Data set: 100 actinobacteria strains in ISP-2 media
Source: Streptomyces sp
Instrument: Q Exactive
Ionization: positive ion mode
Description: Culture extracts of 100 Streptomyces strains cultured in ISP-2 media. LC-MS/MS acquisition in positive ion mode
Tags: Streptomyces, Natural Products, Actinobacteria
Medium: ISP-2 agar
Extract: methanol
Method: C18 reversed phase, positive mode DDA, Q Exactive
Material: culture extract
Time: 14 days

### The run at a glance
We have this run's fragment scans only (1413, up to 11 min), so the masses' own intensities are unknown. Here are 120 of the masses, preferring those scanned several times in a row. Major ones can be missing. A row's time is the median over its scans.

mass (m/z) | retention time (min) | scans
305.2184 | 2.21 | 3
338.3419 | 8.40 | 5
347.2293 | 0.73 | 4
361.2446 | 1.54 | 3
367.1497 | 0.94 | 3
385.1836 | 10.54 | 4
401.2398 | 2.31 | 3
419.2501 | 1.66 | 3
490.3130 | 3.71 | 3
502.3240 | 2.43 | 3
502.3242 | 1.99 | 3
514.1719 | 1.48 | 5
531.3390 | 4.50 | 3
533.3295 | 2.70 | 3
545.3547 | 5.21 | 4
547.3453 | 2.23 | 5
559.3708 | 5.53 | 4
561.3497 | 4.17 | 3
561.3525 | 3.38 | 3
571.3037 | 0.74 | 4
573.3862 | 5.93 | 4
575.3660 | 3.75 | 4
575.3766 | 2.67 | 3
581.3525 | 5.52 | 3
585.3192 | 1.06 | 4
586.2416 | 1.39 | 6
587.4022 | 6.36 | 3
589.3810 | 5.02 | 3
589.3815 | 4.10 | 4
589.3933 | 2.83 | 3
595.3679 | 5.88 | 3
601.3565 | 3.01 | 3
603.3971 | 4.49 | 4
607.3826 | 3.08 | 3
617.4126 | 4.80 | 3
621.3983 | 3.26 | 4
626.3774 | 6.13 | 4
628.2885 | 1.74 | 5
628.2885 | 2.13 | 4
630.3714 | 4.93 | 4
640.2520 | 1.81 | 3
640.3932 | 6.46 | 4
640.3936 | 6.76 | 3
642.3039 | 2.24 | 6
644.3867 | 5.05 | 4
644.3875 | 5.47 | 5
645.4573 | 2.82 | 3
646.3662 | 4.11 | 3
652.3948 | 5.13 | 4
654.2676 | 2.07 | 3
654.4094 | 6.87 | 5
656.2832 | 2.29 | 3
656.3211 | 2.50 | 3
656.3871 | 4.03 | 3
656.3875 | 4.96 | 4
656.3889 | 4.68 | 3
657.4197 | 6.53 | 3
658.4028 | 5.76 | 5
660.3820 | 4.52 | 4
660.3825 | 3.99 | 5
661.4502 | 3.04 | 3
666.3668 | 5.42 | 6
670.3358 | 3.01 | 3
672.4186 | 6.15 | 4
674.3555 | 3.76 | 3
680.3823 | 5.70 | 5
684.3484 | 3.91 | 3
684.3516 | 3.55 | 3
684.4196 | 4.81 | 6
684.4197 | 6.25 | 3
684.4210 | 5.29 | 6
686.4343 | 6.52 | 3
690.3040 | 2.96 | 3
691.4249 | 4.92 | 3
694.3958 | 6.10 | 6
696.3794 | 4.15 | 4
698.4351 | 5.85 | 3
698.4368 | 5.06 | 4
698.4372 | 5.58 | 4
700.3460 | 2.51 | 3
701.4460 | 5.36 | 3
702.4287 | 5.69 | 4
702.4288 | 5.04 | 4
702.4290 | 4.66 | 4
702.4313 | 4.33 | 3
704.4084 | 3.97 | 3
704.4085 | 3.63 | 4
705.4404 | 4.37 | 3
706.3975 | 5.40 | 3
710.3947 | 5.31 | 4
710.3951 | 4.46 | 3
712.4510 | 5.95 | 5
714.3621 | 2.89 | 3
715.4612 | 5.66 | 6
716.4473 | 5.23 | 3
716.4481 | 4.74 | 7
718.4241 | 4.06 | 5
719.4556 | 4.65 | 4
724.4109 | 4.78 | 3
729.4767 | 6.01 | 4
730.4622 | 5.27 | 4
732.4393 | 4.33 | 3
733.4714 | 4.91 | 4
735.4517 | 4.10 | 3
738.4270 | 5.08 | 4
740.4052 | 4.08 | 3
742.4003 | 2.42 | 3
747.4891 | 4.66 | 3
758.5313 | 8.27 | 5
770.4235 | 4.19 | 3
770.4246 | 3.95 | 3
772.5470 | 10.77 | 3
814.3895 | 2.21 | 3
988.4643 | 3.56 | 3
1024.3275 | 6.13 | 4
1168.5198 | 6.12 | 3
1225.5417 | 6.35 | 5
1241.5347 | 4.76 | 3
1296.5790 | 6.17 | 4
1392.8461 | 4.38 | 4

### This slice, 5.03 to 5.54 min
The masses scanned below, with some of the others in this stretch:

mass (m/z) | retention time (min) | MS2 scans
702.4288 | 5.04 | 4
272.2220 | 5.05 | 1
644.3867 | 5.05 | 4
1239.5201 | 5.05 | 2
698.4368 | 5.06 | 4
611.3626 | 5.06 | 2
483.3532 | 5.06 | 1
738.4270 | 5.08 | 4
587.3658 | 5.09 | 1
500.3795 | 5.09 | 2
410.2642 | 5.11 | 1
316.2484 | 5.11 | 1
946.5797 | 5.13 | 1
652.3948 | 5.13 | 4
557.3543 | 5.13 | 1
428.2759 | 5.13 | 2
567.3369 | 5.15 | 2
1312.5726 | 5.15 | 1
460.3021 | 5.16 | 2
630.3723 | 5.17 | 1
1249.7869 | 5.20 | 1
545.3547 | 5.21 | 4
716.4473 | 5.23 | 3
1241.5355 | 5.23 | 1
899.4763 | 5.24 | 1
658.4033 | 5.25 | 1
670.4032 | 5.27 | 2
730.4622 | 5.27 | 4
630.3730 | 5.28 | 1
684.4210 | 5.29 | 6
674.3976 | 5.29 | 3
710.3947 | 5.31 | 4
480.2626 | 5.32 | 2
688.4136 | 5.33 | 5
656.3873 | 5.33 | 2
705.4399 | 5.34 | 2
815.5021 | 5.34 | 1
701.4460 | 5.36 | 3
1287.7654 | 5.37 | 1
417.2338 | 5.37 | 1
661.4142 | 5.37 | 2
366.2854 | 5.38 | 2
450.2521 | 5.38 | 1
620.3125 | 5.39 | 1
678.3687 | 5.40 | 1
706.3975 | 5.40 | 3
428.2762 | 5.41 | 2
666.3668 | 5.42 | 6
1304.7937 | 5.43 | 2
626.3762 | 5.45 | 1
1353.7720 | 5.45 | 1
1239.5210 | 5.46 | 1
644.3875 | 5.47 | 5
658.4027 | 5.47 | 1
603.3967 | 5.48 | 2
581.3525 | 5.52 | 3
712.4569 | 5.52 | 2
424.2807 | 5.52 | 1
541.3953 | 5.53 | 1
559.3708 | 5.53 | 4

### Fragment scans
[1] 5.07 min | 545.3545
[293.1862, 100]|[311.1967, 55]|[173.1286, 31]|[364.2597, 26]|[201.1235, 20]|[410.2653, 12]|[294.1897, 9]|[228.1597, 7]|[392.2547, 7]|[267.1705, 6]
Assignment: C26H49N4O8+; most likely C26H48N4O8 as [M+H]+. No structure assigned.
Annotated peaks:
173.1286 = C8H17N2O2+
228.1597 = C12H22NO3+
267.1705 = C14H23N2O3+
293.1862 = C16H25N2O3+
311.1967 = C16H27N2O4+
364.2597 = C20H34N3O3+ (loss of C6H15NO5)
410.2653 = C21H36N3O5+ (loss of C5H13NO3)
Candidates for C26H48N4O8 [M+H]+, with the chance of each:
CCCCCCCC(=O)NC(C(=O)NC(C(=O)NC(C(=O)NC(C(=O)O)C(C)C)C(C)C)C(C)O)C(C)O (in silico): 12%
other: 88%

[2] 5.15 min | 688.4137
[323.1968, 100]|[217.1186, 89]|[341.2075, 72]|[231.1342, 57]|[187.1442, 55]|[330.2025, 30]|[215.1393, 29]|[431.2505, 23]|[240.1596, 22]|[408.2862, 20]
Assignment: Best ion formula, uncertain: C32H58N5O11+. This ion alone may not settle the call.
Annotated peaks:
187.1442 = C9H19N2O2+
215.1393 = C10H19N2O3+
217.1186 = C9H17N2O4+
231.1342 = C10H19N2O4+
240.1596 = C13H22NO3+
323.1968 = C17H27N2O4+
330.2025 = C15H28N3O5+
341.2075 = C17H29N2O5+
408.2862 = C22H38N3O4+

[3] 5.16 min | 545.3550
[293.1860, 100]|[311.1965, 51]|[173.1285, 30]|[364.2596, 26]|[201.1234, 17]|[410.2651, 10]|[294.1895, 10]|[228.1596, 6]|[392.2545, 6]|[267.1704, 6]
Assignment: C26H49N4O8+; most likely C26H48N4O8 as [M+H]+. No structure assigned.
Annotated peaks:
173.1285 = C8H17N2O2+
228.1596 = C12H22NO3+
267.1704 = C14H23N2O3+
293.1860 = C16H25N2O3+
311.1965 = C16H27N2O4+
364.2596 = C20H34N3O3+ (loss of C6H15NO5)
410.2651 = C21H36N3O5+ (loss of C5H13NO3)
Candidates for C26H48N4O8 [M+H]+, with the chance of each:
CCCCCCCC(=O)NC(C(=O)NC(C(=O)NC(C(=O)NC(C(=O)O)C(C)C)C(C)C)C(C)O)C(C)O (in silico): 12%
other: 88%

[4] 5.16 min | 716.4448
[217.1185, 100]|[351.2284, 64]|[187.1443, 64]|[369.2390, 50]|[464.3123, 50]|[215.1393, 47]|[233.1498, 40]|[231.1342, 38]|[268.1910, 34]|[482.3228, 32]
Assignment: Unassigned.

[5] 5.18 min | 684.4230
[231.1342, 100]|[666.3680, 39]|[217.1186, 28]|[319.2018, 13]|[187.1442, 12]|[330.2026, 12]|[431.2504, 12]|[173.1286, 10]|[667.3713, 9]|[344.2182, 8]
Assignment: Best ion formula, uncertain: C33H58N5O10+.
Annotated peaks:
173.1286 = C8H17N2O2+
187.1442 = C9H19N2O2+
217.1186 = C9H17N2O4+
231.1342 = C10H19N2O4+
319.2018 = C18H27N2O3+
330.2026 = C15H28N3O5+
344.2182 = C16H30N3O5+
431.2504 = C19H35N4O7+

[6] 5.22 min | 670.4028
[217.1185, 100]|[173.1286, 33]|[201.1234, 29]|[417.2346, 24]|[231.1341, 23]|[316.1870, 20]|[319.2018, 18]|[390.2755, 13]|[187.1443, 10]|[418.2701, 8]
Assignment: Best ion formula, uncertain: C32H56N5O10+. This scan alone may not settle the call.
Annotated peaks:
173.1286 = C8H17N2O2+
187.1443 = C9H19N2O2+
217.1185 = C9H17N2O4+
231.1341 = C10H19N2O4+
316.1870 = C14H26N3O5+
319.2018 = C18H27N2O3+
390.2755 = C22H36N3O3+
417.2346 = C18H33N4O7+
418.2701 = C23H36N3O4+

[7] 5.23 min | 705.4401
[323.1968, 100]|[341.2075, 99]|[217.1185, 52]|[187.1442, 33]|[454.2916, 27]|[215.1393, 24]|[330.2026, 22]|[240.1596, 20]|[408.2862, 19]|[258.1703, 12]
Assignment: No annotation.

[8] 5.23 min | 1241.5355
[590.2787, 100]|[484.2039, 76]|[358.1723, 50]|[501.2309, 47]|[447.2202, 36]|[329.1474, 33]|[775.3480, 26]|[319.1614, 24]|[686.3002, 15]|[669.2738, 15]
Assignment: Not annotated.

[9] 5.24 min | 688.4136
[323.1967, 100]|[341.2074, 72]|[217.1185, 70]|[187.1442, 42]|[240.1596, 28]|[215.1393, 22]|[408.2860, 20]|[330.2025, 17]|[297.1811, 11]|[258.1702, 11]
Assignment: Best ion formula, uncertain: C32H58N5O11+. This ion alone may not settle the call.
Annotated peaks:
187.1442 = C9H19N2O2+
215.1393 = C10H19N2O3+
217.1185 = C9H17N2O4+
240.1596 = C13H22NO3+
297.1811 = C15H25N2O4+
323.1967 = C17H27N2O4+
330.2025 = C15H28N3O5+
341.2074 = C17H29N2O5+
408.2860 = C22H38N3O4+

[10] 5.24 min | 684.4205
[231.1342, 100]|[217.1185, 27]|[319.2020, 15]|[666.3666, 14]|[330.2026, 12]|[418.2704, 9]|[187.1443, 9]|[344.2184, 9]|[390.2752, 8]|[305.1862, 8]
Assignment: Best ion formula, uncertain: C33H58N5O10+.
Annotated peaks:
187.1443 = C9H19N2O2+
217.1185 = C9H17N2O4+
231.1342 = C10H19N2O4+
305.1862 = C17H25N2O3+
319.2020 = C18H27N2O3+
330.2026 = C15H28N3O5+
344.2184 = C16H30N3O5+
390.2752 = C22H36N3O3+
418.2704 = C23H36N3O4+

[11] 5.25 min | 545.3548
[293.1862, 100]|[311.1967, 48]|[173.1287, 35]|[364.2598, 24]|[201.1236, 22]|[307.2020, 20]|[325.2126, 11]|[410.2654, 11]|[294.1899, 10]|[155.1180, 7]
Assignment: C26H49N4O8+; most likely C26H48N4O8 as [M+H]+. No structure assigned.
Annotated peaks:
155.1180 = C8H15N2O+
173.1287 = C8H17N2O2+
293.1862 = C16H25N2O3+
307.2020 = C17H27N2O3+
311.1967 = C16H27N2O4+
325.2126 = C17H29N2O4+
364.2598 = C20H34N3O3+ (loss of C6H15NO5)
410.2654 = C21H36N3O5+ (loss of C5H13NO3)
Candidates for C26H48N4O8 [M+H]+, with the chance of each:
CCCCCCCC(=O)NC(C(=O)NC(C(=O)NC(C(=O)NC(C(=O)O)C(C)C)C(C)C)C(C)O)C(C)O (in silico): 12%
other: 88%

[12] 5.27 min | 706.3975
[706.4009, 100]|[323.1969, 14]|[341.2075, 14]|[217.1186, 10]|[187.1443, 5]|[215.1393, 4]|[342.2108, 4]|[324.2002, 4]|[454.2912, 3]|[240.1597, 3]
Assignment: No annotation.

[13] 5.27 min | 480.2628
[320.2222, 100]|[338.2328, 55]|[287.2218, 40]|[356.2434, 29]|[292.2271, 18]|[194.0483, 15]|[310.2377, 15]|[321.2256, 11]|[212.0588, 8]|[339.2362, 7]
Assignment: Tentative formulas, best first: C22H42NO8S+ 0.24.

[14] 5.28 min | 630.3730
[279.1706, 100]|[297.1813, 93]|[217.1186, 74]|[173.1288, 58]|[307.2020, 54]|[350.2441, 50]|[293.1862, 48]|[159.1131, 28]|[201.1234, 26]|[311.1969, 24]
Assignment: Fragments with one fitting formula: 159.1131 C7H15N2O2+.

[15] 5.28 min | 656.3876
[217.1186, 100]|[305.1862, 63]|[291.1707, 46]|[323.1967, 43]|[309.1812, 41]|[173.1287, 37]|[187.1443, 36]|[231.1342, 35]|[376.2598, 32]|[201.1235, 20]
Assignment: C31H54N5O10+; most likely C31H53N5O10 as [M+H]+. No structure assigned.
Annotated peaks:
173.1287 = C8H17N2O2+
187.1443 = C9H19N2O2+
217.1186 = C9H17N2O4+
231.1342 = C10H19N2O4+
291.1707 = C16H23N2O3+
305.1862 = C17H25N2O3+
309.1812 = C16H25N2O4+
323.1967 = C17H27N2O4+
376.2598 = C21H34N3O3+

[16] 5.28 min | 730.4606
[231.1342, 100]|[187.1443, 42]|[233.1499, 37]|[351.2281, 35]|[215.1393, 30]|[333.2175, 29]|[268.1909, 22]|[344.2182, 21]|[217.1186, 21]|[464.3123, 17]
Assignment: Not annotated.

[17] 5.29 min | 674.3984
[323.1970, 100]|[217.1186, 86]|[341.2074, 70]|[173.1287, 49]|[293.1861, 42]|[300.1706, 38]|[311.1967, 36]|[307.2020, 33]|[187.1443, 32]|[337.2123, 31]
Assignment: Best ion formula, uncertain: C31H56N5O11+. This ion alone may not settle the call.
Annotated peaks:
173.1287 = C8H17N2O2+
187.1443 = C9H19N2O2+
217.1186 = C9H17N2O4+
293.1861 = C16H25N2O3+
300.1706 = C17H22N3O2+
307.2020 = C17H27N2O3+
311.1967 = C16H27N2O4+
323.1970 = C17H27N2O4+
337.2123 = C18H29N2O4+
341.2074 = C17H29N2O5+

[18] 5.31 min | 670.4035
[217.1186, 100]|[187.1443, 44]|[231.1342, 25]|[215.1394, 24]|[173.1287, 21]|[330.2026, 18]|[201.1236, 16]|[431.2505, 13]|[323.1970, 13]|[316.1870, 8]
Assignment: Best ion formula, uncertain: C32H56N5O10+.
Annotated peaks:
173.1287 = C8H17N2O2+
187.1443 = C9H19N2O2+
215.1394 = C10H19N2O3+
217.1186 = C9H17N2O4+
231.1342 = C10H19N2O4+
316.1870 = C14H26N3O5+
323.1970 = C17H27N2O4+
330.2026 = C15H28N3O5+
431.2505 = C19H35N4O7+

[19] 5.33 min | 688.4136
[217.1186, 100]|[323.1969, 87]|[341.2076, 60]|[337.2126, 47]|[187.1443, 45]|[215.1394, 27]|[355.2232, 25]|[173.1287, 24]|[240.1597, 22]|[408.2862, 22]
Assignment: Best ion formula, uncertain: C32H58N5O11+. This ion alone may not settle the call.
Annotated peaks:
173.1287 = C8H17N2O2+
187.1443 = C9H19N2O2+
215.1394 = C10H19N2O3+
217.1186 = C9H17N2O4+
240.1597 = C13H22NO3+
323.1969 = C17H27N2O4+
337.2126 = C18H29N2O4+
341.2076 = C17H29N2O5+
355.2232 = C18H31N2O5+
408.2862 = C22H38N3O4+

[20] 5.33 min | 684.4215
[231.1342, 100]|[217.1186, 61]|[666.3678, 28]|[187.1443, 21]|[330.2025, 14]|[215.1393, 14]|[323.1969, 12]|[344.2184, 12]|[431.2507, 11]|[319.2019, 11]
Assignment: Best ion formula, uncertain: C33H58N5O10+.
Annotated peaks:
187.1443 = C9H19N2O2+
215.1393 = C10H19N2O3+
217.1186 = C9H17N2O4+
231.1342 = C10H19N2O4+
319.2019 = C18H27N2O3+
323.1969 = C17H27N2O4+
330.2025 = C15H28N3O5+
344.2184 = C16H30N3O5+
431.2507 = C19H35N4O7+

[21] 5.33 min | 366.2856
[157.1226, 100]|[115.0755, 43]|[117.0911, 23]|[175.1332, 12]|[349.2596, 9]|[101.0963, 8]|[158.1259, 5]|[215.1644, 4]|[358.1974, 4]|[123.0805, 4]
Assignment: C18H40NO6+; most likely C18H36O6 as [M+NH4]+. No structure assigned.
Annotated peaks:
101.0963 = C6H13O+
115.0755 = C6H11O2+
117.0911 = C6H13O2+
157.1226 = C9H17O2+
175.1332 = C9H19O3+ (loss of C9H21NO3)
349.2596 = C18H37O6+ (loss of NH3)
Candidates for C18H36O6 [M+NH4]+, with the chance of each:
1,5,9,13,17,21-hexaoxacyclotetracosane, C1COCCCOCCCOCCCOCCCOCCCOC1: 8%
CC1COC(C)COC(C)COC(C)COC(C)COC(C)CO1: 8%
other: 84%

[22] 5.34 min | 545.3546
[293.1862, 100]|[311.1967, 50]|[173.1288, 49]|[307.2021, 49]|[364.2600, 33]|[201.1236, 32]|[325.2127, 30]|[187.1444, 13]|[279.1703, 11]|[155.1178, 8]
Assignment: C26H49N4O8+; most likely C26H48N4O8 as [M+H]+. No structure assigned.
Annotated peaks:
155.1178 = C8H15N2O+
173.1288 = C8H17N2O2+
187.1444 = C9H19N2O2+
279.1703 = C15H23N2O3+
293.1862 = C16H25N2O3+
307.2021 = C17H27N2O3+
311.1967 = C16H27N2O4+
325.2127 = C17H29N2O4+
364.2600 = C20H34N3O3+ (loss of C6H15NO5)
Candidates for C26H48N4O8 [M+H]+, with the chance of each:
CCCCCCCC(=O)NC(C(=O)NC(C(=O)NC(C(=O)NC(C(=O)O)C(C)C)C(C)C)C(C)O)C(C)O (in silico): 12%
other: 88%

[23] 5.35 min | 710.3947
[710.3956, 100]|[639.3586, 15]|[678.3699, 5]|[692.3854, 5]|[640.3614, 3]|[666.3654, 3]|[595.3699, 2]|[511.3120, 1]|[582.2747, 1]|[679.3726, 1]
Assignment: Losses from the precursor: H2O to 692.3854, CH4O to 678.3699.

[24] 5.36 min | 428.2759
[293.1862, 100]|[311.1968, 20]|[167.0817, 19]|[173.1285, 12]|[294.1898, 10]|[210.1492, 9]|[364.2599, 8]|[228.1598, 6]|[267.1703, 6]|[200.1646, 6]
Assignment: C21H38N3O6+; most likely C21H37N3O6 as [M+H]+. No structure assigned.
Annotated peaks:
167.0817 = C8H11N2O2+
173.1285 = C8H17N2O2+
200.1646 = C11H22NO2+
210.1492 = C12H20NO2+
228.1598 = C12H22NO3+
267.1703 = C14H23N2O3+ (loss of C7H15NO3)
293.1862 = C16H25N2O3+ (loss of C5H13NO3)
311.1968 = C16H27N2O4+ (loss of C5H11NO2)
364.2599 = C20H34N3O3+ (loss of CH2O2 + H2O)

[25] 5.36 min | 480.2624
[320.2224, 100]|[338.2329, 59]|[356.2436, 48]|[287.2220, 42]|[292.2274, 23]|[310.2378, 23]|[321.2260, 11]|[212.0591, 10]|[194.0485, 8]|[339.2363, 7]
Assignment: Tentative formulas, best first: C22H42NO8S+ 0.23.

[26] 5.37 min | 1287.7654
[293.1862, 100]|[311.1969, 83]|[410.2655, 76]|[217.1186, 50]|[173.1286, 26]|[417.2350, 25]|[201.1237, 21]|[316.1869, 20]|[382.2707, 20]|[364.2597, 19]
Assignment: Best ion formula, uncertain: C60H107N10O20+. This ion alone may not settle the call.
Annotated peaks:
173.1286 = C8H17N2O2+
293.1862 = C16H25N2O3+
364.2597 = C20H34N3O3+

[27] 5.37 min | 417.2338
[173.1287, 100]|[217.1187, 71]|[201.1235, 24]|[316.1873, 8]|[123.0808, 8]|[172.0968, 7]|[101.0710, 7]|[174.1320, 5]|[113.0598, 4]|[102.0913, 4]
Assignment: Best ion formula, uncertain: C18H33N4O7+.
Annotated peaks:
101.0710 = C4H9N2O+
113.0598 = C6H9O2+
123.0808 = C8H11O+
172.0968 = C8H14NO3+
173.1287 = C8H17N2O2+
217.1187 = C9H17N2O4+
316.1873 = C14H26N3O5+ (loss of C4H7NO2)

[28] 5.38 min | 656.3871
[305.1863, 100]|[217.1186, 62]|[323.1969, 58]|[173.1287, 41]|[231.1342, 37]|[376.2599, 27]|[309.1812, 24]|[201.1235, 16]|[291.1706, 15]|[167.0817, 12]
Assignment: C31H54N5O10+; most likely C31H53N5O10 as [M+H]+. No structure assigned.
Annotated peaks:
167.0817 = C8H11N2O2+
173.1287 = C8H17N2O2+
217.1186 = C9H17N2O4+
231.1342 = C10H19N2O4+
291.1706 = C16H23N2O3+
305.1863 = C17H25N2O3+
309.1812 = C16H25N2O4+
323.1969 = C17H27N2O4+
376.2599 = C21H34N3O3+

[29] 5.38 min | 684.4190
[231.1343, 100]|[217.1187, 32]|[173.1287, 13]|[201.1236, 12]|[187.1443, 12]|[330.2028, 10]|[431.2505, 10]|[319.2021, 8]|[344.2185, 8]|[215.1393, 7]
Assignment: Best ion formula, uncertain: C33H58N5O10+.
Annotated peaks:
173.1287 = C8H17N2O2+
187.1443 = C9H19N2O2+
215.1393 = C10H19N2O3+
217.1187 = C9H17N2O4+
231.1343 = C10H19N2O4+
319.2021 = C18H27N2O3+
330.2028 = C15H28N3O5+
344.2185 = C16H30N3O5+
431.2505 = C19H35N4O7+

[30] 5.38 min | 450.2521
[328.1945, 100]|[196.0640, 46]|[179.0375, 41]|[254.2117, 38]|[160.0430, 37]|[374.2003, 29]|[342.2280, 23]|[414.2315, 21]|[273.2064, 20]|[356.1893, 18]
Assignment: Losses from the precursor: 2 H2O to 414.2315. Tentative formulas, best first: C21H40NO7S+ 0.27.

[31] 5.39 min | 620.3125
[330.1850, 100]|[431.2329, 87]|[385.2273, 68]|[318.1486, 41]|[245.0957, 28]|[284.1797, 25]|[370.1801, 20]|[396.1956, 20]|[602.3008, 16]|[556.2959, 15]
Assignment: C30H46N5O7S+; most likely C30H45N5O7S as [M+H]+. No structure assigned.
Annotated peaks:
284.1797 = C14H26N3OS+
370.1801 = C17H28N3O4S+
556.2959 = C29H42N5O4S+ (loss of CH2O2 + H2O)
602.3008 = C30H44N5O6S+ (loss of H2O)

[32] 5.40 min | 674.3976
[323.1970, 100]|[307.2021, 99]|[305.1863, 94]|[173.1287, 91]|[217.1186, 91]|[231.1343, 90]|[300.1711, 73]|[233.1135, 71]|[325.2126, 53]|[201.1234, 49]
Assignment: Best ion formula, uncertain: C31H56N5O11+. This ion alone may not settle the call.
Annotated peaks:
173.1287 = C8H17N2O2+
217.1186 = C9H17N2O4+
231.1343 = C10H19N2O4+
233.1135 = C9H17N2O5+
300.1711 = C17H22N3O2+
305.1863 = C17H25N2O3+
307.2021 = C17H27N2O3+
323.1970 = C17H27N2O4+
325.2126 = C17H29N2O4+

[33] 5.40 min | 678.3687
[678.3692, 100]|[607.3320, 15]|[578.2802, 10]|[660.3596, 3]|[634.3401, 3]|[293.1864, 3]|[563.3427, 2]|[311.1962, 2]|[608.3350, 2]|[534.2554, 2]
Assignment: Comes out with scan 15, and the two masses fit one molecule, C31H53N5O10, as [M+H]+ there and [M+Na]+ here. That would make the ion C31H53N5NaO10+.
Annotated peaks:
311.1962 = C16H27N2O4+
578.2802 = C25H41N5NaO9+ (loss of C6H12O)
634.3401 = C29H49N5NaO9+ (loss of C2H4O)
660.3596 = C31H51N5NaO9+ (loss of H2O)
678.3692 = C31H53N5NaO10+ (precursor)

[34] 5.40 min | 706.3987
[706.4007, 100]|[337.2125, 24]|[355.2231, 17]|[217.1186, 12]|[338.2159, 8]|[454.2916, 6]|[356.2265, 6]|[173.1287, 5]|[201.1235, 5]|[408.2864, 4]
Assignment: Not annotated.

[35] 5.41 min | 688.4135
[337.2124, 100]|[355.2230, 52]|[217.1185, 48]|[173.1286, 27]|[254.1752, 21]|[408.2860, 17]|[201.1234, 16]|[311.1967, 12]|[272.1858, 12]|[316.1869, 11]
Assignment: Best ion formula, uncertain: C32H58N5O11+. This ion alone may not settle the call.
Annotated peaks:
173.1286 = C8H17N2O2+
217.1185 = C9H17N2O4+
254.1752 = C14H24NO3+
311.1967 = C16H27N2O4+
316.1869 = C14H26N3O5+
337.2124 = C18H29N2O4+
355.2230 = C18H31N2O5+
408.2860 = C22H38N3O4+

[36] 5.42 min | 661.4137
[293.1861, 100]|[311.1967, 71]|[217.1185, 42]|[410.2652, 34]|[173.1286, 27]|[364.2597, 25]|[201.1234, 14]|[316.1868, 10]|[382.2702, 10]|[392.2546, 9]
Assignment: Best ion formula, uncertain: C30H57N6O10+. This ion alone may not settle the call.
Annotated peaks:
173.1286 = C8H17N2O2+
293.1861 = C16H25N2O3+
316.1868 = C14H26N3O5+
364.2597 = C20H34N3O3+
382.2702 = C20H36N3O4+
392.2546 = C21H34N3O4+
410.2652 = C21H36N3O5+

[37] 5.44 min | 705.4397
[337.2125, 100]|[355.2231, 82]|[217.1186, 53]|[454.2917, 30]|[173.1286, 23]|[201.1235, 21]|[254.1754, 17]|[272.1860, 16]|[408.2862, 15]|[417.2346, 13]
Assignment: Unknown.

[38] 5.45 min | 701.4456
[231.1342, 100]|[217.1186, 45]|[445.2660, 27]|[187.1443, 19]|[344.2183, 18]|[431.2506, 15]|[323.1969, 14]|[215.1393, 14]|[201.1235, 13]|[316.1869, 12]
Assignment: Tentative formulas, best first: C36H62N4NaO8+ 0.17.

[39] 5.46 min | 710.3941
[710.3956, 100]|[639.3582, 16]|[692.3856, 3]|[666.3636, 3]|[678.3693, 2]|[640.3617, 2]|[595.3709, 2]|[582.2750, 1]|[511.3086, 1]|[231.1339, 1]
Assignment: Losses from the precursor: H2O to 692.3856, CH4O to 678.3693.

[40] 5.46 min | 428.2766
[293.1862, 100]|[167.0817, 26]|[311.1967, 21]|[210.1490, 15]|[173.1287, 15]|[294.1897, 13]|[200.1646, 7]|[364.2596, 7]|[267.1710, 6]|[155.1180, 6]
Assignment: C21H38N3O6+; most likely C21H37N3O6 as [M+H]+. No structure assigned.
Annotated peaks:
155.1180 = C8H15N2O+
167.0817 = C8H11N2O2+
173.1287 = C8H17N2O2+
200.1646 = C11H22NO2+
210.1490 = C12H20NO2+
267.1710 = C14H23N2O3+ (loss of C7H15NO3)
293.1862 = C16H25N2O3+ (loss of C5H13NO3)
311.1967 = C16H27N2O4+ (loss of C5H11NO2)
364.2596 = C20H34N3O3+ (loss of CH2O2 + H2O)

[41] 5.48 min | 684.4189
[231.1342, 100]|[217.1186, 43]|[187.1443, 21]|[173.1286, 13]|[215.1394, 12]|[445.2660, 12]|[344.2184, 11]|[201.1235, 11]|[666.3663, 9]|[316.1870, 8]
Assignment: Best ion formula, uncertain: C33H58N5O10+.
Annotated peaks:
173.1286 = C8H17N2O2+
187.1443 = C9H19N2O2+
215.1394 = C10H19N2O3+
217.1186 = C9H17N2O4+
231.1342 = C10H19N2O4+
316.1870 = C14H26N3O5+
344.2184 = C16H30N3O5+
445.2660 = C20H37N4O7+

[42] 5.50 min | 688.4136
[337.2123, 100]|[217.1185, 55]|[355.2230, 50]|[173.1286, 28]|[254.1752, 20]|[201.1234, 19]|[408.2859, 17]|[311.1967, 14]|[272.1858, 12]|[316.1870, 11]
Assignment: Best ion formula, uncertain: C32H58N5O11+. This ion alone may not settle the call.
Annotated peaks:
173.1286 = C8H17N2O2+
217.1185 = C9H17N2O4+
254.1752 = C14H24NO3+
311.1967 = C16H27N2O4+
316.1870 = C14H26N3O5+
337.2123 = C18H29N2O4+
355.2230 = C18H31N2O5+
408.2859 = C22H38N3O4+

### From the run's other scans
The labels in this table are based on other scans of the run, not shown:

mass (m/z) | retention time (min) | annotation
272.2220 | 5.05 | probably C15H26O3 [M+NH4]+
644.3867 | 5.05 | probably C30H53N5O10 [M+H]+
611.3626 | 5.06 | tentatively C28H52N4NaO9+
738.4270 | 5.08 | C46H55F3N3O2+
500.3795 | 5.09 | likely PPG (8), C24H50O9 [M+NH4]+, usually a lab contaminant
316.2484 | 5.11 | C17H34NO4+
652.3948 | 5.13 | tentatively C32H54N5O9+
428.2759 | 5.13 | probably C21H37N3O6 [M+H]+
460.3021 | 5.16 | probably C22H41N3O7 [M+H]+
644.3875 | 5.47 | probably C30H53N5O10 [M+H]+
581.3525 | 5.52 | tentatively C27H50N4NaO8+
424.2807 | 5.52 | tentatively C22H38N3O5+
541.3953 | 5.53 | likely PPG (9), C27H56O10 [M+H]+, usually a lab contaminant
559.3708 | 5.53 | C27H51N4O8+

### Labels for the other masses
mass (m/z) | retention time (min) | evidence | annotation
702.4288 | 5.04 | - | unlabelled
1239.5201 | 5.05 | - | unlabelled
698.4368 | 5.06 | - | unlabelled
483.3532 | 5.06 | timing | probably [M+H]+ of the molecule that gives 500.3795 (likely PPG (8)), usually a lab contaminant
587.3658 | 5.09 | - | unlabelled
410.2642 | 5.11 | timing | probably [M+H-H2O]+ of the molecule that gives 428.2759 (C21H37N3O6)
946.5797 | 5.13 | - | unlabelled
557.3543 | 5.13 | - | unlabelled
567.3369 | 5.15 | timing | probably [M+Na]+ of the molecule that gives 545.3547 (C26H48N4O8)
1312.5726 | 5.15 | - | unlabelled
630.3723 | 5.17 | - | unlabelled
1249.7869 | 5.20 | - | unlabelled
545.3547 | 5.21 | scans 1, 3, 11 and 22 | probably C26H48N4O8 [M+H]+
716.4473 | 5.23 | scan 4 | unlabelled
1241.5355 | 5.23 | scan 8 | unlabelled
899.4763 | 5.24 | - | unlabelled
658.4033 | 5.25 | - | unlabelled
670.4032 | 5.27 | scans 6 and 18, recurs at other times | tentatively C32H56N5O10+ (perhaps background, or a peak's tail)
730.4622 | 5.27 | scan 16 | unlabelled
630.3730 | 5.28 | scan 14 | unlabelled
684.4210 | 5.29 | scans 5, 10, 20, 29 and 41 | tentatively C33H58N5O10+
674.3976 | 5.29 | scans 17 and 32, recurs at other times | tentatively C31H56N5O11+ (perhaps background, or a peak's tail)
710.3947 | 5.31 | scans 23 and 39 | unlabelled
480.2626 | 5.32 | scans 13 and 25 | unlabelled
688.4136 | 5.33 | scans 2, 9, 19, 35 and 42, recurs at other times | tentatively C32H58N5O11+ (perhaps background, or a peak's tail)
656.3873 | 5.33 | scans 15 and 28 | probably C31H53N5O10 [M+H]+
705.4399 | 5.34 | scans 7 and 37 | unlabelled
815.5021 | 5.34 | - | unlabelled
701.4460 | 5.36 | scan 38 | unlabelled
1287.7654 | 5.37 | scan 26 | tentatively C60H107N10O20+
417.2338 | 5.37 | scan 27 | tentatively C18H33N4O7+
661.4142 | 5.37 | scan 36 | tentatively C30H57N6O10+
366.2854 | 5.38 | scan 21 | probably C18H36O6 [M+NH4]+
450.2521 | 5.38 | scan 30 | unlabelled
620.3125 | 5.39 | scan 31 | probably C30H45N5O7S [M+H]+
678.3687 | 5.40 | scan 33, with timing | probably [M+Na]+ of the molecule that gives 656.3873 (C31H53N5O10)
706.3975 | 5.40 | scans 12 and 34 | unlabelled
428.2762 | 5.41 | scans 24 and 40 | probably C21H37N3O6 [M+H]+
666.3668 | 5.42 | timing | probably [M+Na]+ of the molecule that gives 644.3875 (C30H53N5O10)
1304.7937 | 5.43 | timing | probably [2M+NH4]+ of the molecule that gives 644.3875 (C30H53N5O10)
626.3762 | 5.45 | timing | probably [M+H-H2O]+ of the molecule that gives 644.3875 (C30H53N5O10)
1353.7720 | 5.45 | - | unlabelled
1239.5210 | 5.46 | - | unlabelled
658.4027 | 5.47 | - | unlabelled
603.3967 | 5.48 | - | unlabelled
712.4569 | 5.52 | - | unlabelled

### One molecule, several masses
- At 5.09 min, 2 masses probably come from one molecule, likely PPG (8) (C24H50O9), usually a lab contaminant: 500.3795 [M+NH4]+ and 483.3532 [M+H]+.
- At 5.13 min, 2 masses probably come from one molecule, C21H37N3O6: 428.2759 [M+H]+ and 410.2642 [M+H-H2O]+.
- At 5.21 min, 2 masses probably come from one molecule, C26H48N4O8: 545.3547 [M+H]+ and 567.3369 [M+Na]+.
- At 5.33 min, 2 masses probably come from one molecule, C31H53N5O10: 656.3873 [M+H]+ and 678.3687 [M+Na]+.
- At 5.47 min, 4 masses probably come from one molecule, C30H53N5O10: 644.3875 [M+H]+, 666.3668 [M+Na]+, 626.3762 [M+H-H2O]+ and 1304.7937 [2M+NH4]+.